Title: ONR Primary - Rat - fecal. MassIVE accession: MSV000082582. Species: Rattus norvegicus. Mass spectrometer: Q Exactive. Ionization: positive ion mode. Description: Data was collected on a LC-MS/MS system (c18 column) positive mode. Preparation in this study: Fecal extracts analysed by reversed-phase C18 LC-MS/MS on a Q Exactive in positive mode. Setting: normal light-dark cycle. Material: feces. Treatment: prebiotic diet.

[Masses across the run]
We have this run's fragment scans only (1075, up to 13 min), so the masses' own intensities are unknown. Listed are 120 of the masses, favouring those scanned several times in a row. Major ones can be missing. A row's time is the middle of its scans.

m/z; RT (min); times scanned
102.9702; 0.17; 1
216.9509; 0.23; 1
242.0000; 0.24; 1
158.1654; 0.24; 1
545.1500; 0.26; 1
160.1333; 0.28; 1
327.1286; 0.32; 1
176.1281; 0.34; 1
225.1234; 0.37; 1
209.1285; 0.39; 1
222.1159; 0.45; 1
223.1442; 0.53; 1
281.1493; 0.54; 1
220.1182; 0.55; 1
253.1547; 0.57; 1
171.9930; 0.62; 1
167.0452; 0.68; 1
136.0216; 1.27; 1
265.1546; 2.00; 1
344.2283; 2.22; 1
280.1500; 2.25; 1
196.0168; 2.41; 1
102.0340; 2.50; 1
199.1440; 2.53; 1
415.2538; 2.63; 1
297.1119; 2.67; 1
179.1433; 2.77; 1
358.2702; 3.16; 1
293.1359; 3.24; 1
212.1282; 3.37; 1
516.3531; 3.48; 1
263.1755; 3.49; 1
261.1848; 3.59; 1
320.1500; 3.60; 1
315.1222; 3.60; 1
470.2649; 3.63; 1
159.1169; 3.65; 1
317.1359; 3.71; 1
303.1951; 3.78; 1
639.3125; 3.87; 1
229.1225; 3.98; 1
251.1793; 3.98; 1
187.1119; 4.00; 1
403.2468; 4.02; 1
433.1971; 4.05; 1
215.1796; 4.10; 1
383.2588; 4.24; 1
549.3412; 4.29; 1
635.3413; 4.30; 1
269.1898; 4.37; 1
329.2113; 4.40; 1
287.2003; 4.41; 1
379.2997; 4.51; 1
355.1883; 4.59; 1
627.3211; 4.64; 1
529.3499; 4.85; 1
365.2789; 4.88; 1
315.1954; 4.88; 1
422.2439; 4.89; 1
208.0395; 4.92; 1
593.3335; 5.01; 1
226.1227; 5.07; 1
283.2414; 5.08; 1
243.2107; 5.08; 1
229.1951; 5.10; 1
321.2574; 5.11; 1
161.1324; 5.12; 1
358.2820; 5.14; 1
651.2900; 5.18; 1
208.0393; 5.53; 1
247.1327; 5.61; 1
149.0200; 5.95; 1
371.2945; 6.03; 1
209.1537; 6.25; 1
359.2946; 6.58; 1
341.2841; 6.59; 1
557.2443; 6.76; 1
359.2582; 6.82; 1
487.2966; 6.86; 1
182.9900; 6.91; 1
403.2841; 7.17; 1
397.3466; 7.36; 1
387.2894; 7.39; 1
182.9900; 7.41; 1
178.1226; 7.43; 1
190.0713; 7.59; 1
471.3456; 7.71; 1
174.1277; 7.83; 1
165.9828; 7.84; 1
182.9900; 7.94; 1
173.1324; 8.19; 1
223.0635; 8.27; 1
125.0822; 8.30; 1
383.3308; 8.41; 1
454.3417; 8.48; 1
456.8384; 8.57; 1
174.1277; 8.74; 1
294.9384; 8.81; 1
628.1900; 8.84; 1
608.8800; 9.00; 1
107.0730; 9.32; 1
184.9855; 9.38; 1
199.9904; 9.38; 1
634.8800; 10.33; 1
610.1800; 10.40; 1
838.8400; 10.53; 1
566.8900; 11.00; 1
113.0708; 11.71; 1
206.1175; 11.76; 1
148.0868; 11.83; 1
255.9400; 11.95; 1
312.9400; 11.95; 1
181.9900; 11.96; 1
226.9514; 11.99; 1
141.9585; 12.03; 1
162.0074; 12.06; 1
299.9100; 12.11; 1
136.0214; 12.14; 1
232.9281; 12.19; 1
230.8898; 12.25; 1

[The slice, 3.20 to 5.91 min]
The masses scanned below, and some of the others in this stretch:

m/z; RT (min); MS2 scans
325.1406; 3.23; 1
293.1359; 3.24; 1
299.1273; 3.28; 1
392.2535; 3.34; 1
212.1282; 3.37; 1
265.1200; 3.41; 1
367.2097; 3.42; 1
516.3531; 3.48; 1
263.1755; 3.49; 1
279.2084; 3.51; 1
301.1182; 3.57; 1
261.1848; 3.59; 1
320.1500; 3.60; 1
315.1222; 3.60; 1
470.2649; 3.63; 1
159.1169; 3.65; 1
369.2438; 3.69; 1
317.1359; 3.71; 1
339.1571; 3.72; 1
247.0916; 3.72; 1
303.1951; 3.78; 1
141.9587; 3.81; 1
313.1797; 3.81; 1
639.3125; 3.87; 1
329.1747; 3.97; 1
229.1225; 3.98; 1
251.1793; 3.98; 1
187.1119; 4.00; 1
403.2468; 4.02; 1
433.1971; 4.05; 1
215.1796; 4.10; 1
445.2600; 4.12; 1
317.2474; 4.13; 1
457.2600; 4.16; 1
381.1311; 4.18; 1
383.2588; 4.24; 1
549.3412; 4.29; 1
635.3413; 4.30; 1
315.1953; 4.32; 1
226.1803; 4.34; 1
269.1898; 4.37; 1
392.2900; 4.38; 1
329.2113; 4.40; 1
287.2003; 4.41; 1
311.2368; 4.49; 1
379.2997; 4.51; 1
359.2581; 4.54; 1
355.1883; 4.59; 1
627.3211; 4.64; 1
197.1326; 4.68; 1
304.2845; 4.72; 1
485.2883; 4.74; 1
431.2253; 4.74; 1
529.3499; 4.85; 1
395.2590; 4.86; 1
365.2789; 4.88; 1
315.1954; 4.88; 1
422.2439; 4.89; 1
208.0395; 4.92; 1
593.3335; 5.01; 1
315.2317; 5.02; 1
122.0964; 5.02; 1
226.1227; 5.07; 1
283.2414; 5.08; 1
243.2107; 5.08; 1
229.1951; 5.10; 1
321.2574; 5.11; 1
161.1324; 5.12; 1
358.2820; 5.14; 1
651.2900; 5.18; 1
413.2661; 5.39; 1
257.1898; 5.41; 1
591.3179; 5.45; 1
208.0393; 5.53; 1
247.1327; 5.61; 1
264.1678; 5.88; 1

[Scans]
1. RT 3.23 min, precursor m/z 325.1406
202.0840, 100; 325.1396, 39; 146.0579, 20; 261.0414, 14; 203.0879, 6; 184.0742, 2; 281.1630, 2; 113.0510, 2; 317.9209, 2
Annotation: Tentative composition C18H22NaO4+. Another ion of the same compound would help confirm this. Some main peaks are unassigned, so the spectrum may be mixed.

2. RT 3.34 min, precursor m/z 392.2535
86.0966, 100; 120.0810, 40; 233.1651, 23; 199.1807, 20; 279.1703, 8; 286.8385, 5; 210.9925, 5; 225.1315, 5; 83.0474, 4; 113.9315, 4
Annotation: Tentatively Leu-Leu-Phe, CC(C)CC(N)C(=O)NC(CC(C)C)C(=O)NC(Cc1ccccc1)C(=O)O or a related isomer (C21H33N3O4, [M+H]+). Class: Polypeptides.
Possible structures for C21H33N3O4 [M+H]+ (probability): Leu-Leu-Phe, CC(C)CC(N)C(=O)NC(CC(C)C)C(=O)NC(Cc1ccccc1)C(=O)O 0.21; Ile-Leu-Phe, CCC(C)C(N)C(=O)NC(CC(C)C)C(=O)NC(Cc1ccccc1)C(=O)O 0.05; Leu-Ile-Phe, CCC(C)C(NC(=O)C(N)CC(C)C)C(=O)NC(Cc1ccccc1)C(=O)O 0.05; Ile-Ile-Phe, CCC(C)C(N)C(=O)NC(C(=O)NC(Cc1ccccc1)C(=O)O)C(C)CC 0.04; not listed 0.65
Fragment ions: 86.0966 C5H12N+; 120.0810 C8H10N+; 199.1807 C11H23N2O+ (loss of C10H11NO3); 233.1651 C14H21N2O+ (loss of C7H13NO3); 279.1703 C15H23N2O3+ (loss of C6H11NO)

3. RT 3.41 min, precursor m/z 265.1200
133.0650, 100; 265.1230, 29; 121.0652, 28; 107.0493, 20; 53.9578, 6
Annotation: Tentative composition C18H17O2+.
Fragment ions: 107.0493 C7H7O+ (loss of C11H10O); 121.0652 C8H9O+ (loss of C10H8O); 133.0650 C9H9O+ (loss of C9H8O); 265.1230 precursor

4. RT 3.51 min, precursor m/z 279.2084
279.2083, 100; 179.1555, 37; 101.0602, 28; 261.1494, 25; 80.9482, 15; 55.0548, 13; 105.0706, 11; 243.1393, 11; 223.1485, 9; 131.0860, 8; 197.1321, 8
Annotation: Low-mass fragments fit 131.0860 C10H11+, 105.0706 C8H9+, 101.0602 C5H9O2+, 55.0548 C4H7+.

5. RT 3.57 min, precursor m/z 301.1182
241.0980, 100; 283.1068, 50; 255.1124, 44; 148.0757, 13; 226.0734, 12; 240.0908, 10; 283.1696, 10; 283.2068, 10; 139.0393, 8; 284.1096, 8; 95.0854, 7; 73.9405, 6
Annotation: Likely formula C16H16N2O4 ([M+H]+, ion C16H17N2O4+).
Possible structures for C16H16N2O4 [M+H]+ (probability): C=CC1=C(C)C(=CC2=NC(=O)C(CCC(=O)O)=C2C)NC1=O 0.15; not listed 0.85
Fragment ions: 95.0854 C7H11+; 139.0393 C7H7O3+ (loss of C9H10N2O); 148.0757 C9H10NO+ (loss of C7H7NO3); 226.0734 C13H10N2O2+•; 241.0980 C14H13N2O2+ (loss of C2H4O2); 255.1124 C15H15N2O2+ (loss of CH2O2)

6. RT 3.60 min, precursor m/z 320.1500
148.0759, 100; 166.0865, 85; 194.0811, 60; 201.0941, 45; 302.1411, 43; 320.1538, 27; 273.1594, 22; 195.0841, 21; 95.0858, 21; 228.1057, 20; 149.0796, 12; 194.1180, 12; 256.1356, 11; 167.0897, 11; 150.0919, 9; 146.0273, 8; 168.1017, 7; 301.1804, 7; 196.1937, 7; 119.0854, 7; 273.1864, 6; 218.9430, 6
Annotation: Tentative composition C17H22NO5+. This spectrum alone may not be enough to confirm it.
Fragment ions: 95.0858 C7H11+; 119.0854 C9H11+; 148.0759 C9H10NO+ (loss of C8H12O4); 150.0919 C9H12NO+ (loss of C8H10O4); 166.0865 C9H12NO2+ (loss of C8H10O3); 168.1017 C9H14NO2+ (loss of C8H8O3); 194.0811 C10H12NO3+ (loss of C7H10O2); 194.1180 C11H16NO2+ (loss of C6H6O3)

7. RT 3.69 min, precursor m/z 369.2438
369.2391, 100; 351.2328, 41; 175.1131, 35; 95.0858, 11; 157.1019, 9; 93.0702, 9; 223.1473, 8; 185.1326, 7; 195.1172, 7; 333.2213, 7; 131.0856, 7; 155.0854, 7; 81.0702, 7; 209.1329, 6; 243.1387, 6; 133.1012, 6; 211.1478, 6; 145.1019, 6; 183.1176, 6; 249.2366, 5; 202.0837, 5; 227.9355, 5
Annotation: Precursor loses H2O to 351.2328. Low-mass fragments fit 157.1019 C12H13+, 155.0854 C12H11+, 145.1019 C11H13+, 133.1012 C10H13+, 131.0856 C10H11+, 95.0858 C7H11+, 93.0702 C7H9+, 81.0702 C6H9+.

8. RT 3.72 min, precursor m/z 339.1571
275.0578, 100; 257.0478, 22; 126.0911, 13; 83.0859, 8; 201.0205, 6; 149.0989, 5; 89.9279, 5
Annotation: Low-mass fragments fit 126.0911 C7H12NO+, 83.0859 C6H11+.

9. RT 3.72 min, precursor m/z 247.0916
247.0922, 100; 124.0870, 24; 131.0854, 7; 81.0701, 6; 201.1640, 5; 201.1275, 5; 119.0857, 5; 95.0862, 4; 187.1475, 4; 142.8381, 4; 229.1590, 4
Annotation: Low-mass fragments fit 131.0854 C10H11+, 124.0870 C6H10N3+, 119.0857 C9H11+, 95.0862 C7H11+, 81.0701 C6H9+.

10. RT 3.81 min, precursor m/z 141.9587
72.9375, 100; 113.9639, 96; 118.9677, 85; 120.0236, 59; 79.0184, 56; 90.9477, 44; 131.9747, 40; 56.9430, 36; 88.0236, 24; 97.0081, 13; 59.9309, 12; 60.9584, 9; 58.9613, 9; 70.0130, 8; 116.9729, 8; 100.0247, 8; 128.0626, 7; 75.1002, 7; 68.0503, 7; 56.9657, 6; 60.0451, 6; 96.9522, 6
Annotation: Reads as inorganic or metal-containing ion.

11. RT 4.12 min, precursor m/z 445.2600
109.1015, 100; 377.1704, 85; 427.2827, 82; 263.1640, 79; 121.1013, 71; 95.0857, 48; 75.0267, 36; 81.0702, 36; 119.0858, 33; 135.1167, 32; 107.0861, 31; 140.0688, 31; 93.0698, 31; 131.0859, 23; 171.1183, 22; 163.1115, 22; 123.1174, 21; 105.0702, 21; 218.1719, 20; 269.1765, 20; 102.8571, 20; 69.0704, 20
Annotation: Low-mass fragments fit 135.1167 C10H15+, 131.0859 C10H11+, 123.1174 C9H15+, 121.1013 C9H13+, 119.0858 C9H11+, 109.1015 C8H13+, 107.0861 C8H11+, 105.0702 C8H9+, 95.0857 C7H11+, 93.0698 C7H9+, 81.0702 C6H9+, 69.0704 C5H9+.

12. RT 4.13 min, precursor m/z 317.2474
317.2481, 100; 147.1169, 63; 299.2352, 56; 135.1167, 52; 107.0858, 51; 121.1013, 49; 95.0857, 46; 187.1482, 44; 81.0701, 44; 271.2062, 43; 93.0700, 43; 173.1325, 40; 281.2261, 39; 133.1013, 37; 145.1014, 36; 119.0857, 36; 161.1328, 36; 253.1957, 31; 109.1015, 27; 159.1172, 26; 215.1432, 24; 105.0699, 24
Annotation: Likely formula C21H32O2 ([M+H]+, ion C21H33O2+). Class: Steroids and steroid derivatives.
Possible structures (probability): CC(=O)C1=CCC2C3CCC4CC(O)CCC4(C)C3CCC12C as [M+H]+ 0.23; CC(=O)C1(O)CCC2C3CCC4CC(O)CCC4(C)C3CCC21C as [M+H-H2O]+ 0.05; 3alpha,12alpha-Dihydroxy-5beta-pregnan-20-one, CC(=O)C1CCC2C3CCC4CC(O)CCC4(C)C3CC(O)C12C as [M+H-H2O]+ 0.03; not listed 0.69
Fragment ions: 81.0701 C6H9+; 93.0700 C7H9+; 95.0857 C7H11+; 105.0699 C8H9+; 107.0858 C8H11+; 109.1015 C8H13+; 119.0857 C9H11+ (loss of C12H22O2); 121.1013 C9H13+ (loss of C12H20O2); 133.1013 C10H13+ (loss of C11H20O2); 135.1167 C10H15+ (loss of C11H18O2); 145.1014 C11H13+ (loss of C10H20O2); 147.1169 C11H15+ (loss of C10H18O2); 159.1172 C12H15+ (loss of C9H18O2); 161.1328 C12H17+ (loss of C9H16O2); 173.1325 C13H17+ (loss of C8H16O2); 187.1482 C14H19+ (loss of C7H14O2); 215.1432 C15H19O+ (loss of C6H14O); 253.1957 C19H25+; 271.2062 C19H27O+ (loss of C2H6O); 281.2261 C21H29+ (loss of 2 H2O); 317.2481 precursor

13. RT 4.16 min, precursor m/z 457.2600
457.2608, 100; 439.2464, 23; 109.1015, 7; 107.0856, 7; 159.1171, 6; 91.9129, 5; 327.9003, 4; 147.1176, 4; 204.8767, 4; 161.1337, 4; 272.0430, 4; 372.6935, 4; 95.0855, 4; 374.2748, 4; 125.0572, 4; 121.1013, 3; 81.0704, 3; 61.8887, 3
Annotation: Low-mass fragments fit 159.1171 C12H15+, 147.1176 C11H15+, 121.1013 C9H13+, 109.1015 C8H13+, 107.0856 C8H11+, 95.0855 C7H11+, 81.0704 C6H9+.

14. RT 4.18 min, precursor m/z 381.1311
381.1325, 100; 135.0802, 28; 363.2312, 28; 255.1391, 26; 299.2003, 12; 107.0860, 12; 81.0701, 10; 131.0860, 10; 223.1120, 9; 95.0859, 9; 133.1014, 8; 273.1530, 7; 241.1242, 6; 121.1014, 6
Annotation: Tentative composition C20H22NaO6+.
Fragment ions: 81.0701 C6H9+; 95.0859 C7H11+; 107.0860 C8H11+; 121.1014 C9H13+; 131.0860 C10H11+; 133.1014 C10H13+; 135.0802 C9H11O+; 223.1120 C16H15O+ (loss of C4H7NaO5); 255.1391 C17H19O2+ (loss of C3H3NaO4); 381.1325 precursor

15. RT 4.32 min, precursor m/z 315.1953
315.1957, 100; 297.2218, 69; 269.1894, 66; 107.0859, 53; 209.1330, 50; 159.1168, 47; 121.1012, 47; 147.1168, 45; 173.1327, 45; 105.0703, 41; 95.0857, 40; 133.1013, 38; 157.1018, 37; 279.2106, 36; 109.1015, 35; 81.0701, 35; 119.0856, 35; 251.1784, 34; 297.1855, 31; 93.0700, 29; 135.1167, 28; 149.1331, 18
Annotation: Ion formula C20H27O3+; adduct and structure open.
Fragment ions: 81.0701 C6H9+; 93.0700 C7H9+; 95.0857 C7H11+; 105.0703 C8H9+; 107.0859 C8H11+; 109.1015 C8H13+; 119.0856 C9H11+ (loss of C11H16O3); 121.1012 C9H13+ (loss of C11H14O3); 133.1013 C10H13+ (loss of C10H14O3); 135.1167 C10H15+ (loss of C10H12O3); 147.1168 C11H15+ (loss of C9H12O3); 149.1331 C11H17+ (loss of C9H10O3); 157.1018 C12H13+ (loss of C8H14O3); 159.1168 C12H15+ (loss of C8H12O3); 173.1327 C13H17+ (loss of C7H10O3); 209.1330 C16H17+ (loss of C4H10O3); 269.1894 C19H25O+ (loss of CH2O2); 297.1855 C20H25O2+ (loss of H2O); 315.1957 precursor

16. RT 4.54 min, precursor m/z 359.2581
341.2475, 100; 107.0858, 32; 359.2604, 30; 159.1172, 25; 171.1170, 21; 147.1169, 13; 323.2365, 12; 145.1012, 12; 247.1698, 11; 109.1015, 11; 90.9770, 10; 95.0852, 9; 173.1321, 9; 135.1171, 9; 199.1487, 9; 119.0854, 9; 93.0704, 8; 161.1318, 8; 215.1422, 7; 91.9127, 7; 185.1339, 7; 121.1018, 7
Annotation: Likely Norcholic acid, CC(CC(=O)O)C1CCC2C3C(O)CC4CC(O)CCC4(C)C3CC(O)C12C (C23H38O5, [M+H-2H2O]+). Class: Steroids and steroid derivatives.
Possible structures for C23H38O5 [M+H-2H2O]+ (probability): Norcholic acid, CC(CC(=O)O)C1CCC2C3C(O)CC4CC(O)CCC4(C)C3CC(O)C12C 0.74; Noravicholic acid, CC(CC(=O)O)C1C(O)CC2C3C(O)CC4CC(O)CCC4(C)C3CCC21C 0.05; not listed 0.21
Fragment ions: 93.0704 C7H9+; 95.0852 C7H11+; 107.0858 C8H11+; 109.1015 C8H13+; 119.0854 C9H11+; 121.1018 C9H13+; 135.1171 C10H15+; 145.1012 C11H13+; 147.1169 C11H15+; 159.1172 C12H15+; 161.1318 C12H17+ (loss of C11H18O3); 171.1170 C13H15+ (loss of C10H20O3); 173.1321 C13H17+ (loss of C10H18O3); 199.1487 C15H19+ (loss of C8H16O3); 247.1698 C16H23O2+ (loss of C7H12O); 323.2365 C23H31O+ (loss of 2 H2O); 341.2475 C23H33O2+ (loss of H2O); 359.2604 precursor

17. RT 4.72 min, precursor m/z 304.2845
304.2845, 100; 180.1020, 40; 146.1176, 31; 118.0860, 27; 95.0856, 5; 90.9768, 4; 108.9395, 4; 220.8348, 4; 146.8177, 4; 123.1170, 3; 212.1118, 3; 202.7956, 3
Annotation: Likely formula C17H37NO3 ([M+H]+, ion C17H38NO3+). This scan alone may not settle the call.
Possible structures for C17H37NO3 [M+H]+ (probability): 2-[3-decoxypropyl(2-hydroxyethyl)amino]ethanol, CCCCCCCCCCOCCCN(CCO)CCO 0.29; 2-[2-hydroxyethyl-[3-(8-methylnonoxy)propyl]amino]ethanol, CC(C)CCCCCCCOCCCN(CCO)CCO 0.08; not listed 0.63
Fragment ions: 95.0856 C7H11+; 118.0860 C5H12NO2+ (loss of C12H26O); 123.1170 C9H15+; 146.1176 C7H16NO2+ (loss of C10H22O); 304.2845 precursor

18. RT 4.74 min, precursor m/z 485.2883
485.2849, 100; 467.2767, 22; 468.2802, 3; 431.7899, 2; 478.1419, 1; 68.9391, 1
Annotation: Tentative formulas, best first: C22H46O9P+ 0.56; C27H42NaO6+ 0.22. Top candidate: [M+H]+ of C22H45O9P.

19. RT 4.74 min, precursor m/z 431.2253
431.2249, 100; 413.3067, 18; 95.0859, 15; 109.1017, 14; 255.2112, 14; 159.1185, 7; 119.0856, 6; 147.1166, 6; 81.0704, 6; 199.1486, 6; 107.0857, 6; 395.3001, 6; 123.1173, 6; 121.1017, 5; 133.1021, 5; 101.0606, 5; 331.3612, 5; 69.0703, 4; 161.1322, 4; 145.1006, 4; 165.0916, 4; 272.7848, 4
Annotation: Low-mass fragments fit 165.0916 C10H13O2+, 161.1322 C12H17+, 147.1166 C11H15+, 123.1173 C9H15+, 121.1017 C9H13+, 119.0856 C9H11+, 109.1017 C8H13+, 107.0857 C8H11+, 95.0859 C7H11+, 81.0704 C6H9+, 69.0703 C5H9+.

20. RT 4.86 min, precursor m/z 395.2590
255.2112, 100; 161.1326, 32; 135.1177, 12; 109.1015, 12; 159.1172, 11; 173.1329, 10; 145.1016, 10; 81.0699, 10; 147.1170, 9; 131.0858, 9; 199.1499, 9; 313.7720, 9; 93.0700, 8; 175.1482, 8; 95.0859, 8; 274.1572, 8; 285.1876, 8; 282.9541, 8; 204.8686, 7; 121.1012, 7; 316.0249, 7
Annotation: Tentative composition C26H35O3+. Another ion of the same compound would help confirm this.
Fragment ions: 81.0699 C6H9+; 93.0700 C7H9+; 95.0859 C7H11+; 109.1015 C8H13+; 121.1012 C9H13+; 131.0858 C10H11+; 135.1177 C10H15+; 145.1016 C11H13+; 147.1170 C11H15+; 159.1172 C12H15+; 161.1326 C12H17+; 173.1329 C13H17+; 175.1482 C13H19+; 255.2112 C19H27+ (loss of C7H8O3)

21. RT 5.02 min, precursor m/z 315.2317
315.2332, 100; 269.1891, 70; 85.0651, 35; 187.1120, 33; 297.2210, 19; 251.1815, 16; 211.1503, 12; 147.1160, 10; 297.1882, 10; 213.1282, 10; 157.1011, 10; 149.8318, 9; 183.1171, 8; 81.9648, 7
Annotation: Tentative composition C21H31O2+.

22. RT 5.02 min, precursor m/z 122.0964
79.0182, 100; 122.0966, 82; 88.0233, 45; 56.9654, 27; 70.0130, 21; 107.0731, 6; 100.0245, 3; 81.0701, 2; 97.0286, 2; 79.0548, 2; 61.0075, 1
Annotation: Tentative composition C8H12N+. Another ion of the same compound would help confirm this. Some main peaks are unassigned, so the spectrum may be mixed.

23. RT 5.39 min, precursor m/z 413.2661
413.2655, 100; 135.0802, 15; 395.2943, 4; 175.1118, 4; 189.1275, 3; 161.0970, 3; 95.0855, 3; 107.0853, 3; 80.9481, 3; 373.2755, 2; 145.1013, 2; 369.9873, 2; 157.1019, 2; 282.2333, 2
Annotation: Tentatively 3a,7k-chenodeoxy-cholic-acid, CC(CCC(=O)O)C1CCC2C3C(=O)CC4CC(O)CCC4(C)C3CCC12C or a related isomer (C24H38O4, [M+Na]+).
Fragment ions: 95.0855 C7H11+; 107.0853 C8H11+; 135.0802 C9H11O+; 145.1013 C11H13+; 157.1019 C12H13+; 161.0970 C11H13O+; 175.1118 C12H15O+; 189.1275 C13H17O+; 373.2755 C24H37O3+ (loss of HNaO); 413.2655 precursor

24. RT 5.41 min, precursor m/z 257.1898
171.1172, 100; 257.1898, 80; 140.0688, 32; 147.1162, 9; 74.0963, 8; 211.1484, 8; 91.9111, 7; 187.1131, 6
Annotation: Tentative composition C18H25O+.
Fragment ions: 147.1162 C11H15+ (loss of C7H10O); 171.1172 C13H15+ (loss of C5H10O); 211.1484 C16H19+ (loss of C2H6O); 257.1898 precursor

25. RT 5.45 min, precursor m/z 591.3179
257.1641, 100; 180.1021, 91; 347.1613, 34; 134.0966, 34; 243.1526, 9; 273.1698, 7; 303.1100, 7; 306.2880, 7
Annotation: Likely formula C33H42N4O6 ([M+H]+, ion C33H43N4O6+).
Fragment ions: 134.0966 C9H12N+; 180.1021 C10H14NO2+; 273.1698 C14H25O5+; 303.1100 C14H15N4O4+; 347.1613 C18H23N2O5+

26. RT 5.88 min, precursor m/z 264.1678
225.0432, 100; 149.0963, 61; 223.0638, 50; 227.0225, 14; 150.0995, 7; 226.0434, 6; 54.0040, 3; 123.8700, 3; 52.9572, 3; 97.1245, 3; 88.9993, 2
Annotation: Tentative composition C16H23O3+. The selected precursor is its M+1 isotope peak.

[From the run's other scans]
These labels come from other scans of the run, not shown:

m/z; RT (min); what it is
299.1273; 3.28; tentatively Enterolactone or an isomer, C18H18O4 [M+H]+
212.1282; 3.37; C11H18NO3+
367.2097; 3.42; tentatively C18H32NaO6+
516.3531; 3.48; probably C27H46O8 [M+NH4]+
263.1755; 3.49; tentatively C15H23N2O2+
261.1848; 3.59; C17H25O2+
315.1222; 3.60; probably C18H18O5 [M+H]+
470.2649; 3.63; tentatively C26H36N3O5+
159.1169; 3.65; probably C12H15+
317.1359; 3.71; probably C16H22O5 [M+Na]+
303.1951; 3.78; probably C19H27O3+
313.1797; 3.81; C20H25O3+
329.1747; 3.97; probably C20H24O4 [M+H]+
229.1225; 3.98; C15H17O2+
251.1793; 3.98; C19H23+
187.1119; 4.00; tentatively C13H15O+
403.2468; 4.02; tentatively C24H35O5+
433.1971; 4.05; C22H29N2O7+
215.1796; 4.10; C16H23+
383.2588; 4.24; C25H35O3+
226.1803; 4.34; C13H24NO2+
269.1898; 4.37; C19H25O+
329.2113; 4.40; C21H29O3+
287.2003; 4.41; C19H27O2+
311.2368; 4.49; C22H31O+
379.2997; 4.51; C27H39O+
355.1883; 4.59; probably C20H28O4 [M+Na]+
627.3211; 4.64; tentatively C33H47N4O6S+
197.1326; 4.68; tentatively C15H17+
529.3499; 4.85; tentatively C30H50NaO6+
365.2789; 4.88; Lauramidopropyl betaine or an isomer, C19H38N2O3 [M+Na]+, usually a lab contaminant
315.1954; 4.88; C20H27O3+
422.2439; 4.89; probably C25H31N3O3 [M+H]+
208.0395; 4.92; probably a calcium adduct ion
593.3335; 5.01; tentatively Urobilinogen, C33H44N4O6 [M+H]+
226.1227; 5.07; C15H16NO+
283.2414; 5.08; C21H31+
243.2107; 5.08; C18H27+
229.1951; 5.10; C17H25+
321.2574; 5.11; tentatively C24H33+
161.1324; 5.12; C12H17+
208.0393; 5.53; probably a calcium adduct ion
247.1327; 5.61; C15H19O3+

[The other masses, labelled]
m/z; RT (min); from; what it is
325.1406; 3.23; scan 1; tentatively C18H22NaO4+ (the spectrum may be mixed)
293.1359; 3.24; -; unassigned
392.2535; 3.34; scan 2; tentatively Leu-Leu-Phe or an isomer, C21H33N3O4 [M+H]+
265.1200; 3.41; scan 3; tentatively C18H17O2+
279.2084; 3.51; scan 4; unassigned
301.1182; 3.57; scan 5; probably C16H16N2O4 [M+H]+
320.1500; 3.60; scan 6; tentatively C17H22NO5+
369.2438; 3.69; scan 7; unassigned
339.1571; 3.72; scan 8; unassigned
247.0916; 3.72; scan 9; unassigned
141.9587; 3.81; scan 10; probably an inorganic or metal-containing ion
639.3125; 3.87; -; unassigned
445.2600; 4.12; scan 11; unassigned
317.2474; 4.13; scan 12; probably C21H32O2 [M+H]+
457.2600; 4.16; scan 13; unassigned
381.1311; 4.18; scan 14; tentatively C20H22NaO6+
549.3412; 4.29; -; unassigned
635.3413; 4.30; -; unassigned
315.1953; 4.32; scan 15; C20H27O3+
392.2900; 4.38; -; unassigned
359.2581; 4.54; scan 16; likely Norcholic acid, C23H38O5 [M+H-2H2O]+
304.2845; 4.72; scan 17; probably C17H37NO3 [M+H]+
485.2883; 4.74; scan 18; unassigned
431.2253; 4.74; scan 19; unassigned
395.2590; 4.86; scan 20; tentatively C26H35O3+
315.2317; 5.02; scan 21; tentatively C21H31O2+
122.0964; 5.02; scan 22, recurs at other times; tentatively C8H12N+ (the spectrum may be mixed) (perhaps background, or a peak's tail)
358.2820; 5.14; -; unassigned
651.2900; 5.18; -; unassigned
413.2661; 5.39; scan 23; tentatively 3a,7k-chenodeoxy-cholic-acid or an isomer, C24H38O4 [M+Na]+
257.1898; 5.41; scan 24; tentatively C18H25O+
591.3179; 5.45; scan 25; probably C33H42N4O6 [M+H]+
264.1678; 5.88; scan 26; perhaps an isotope peak of C16H23O3+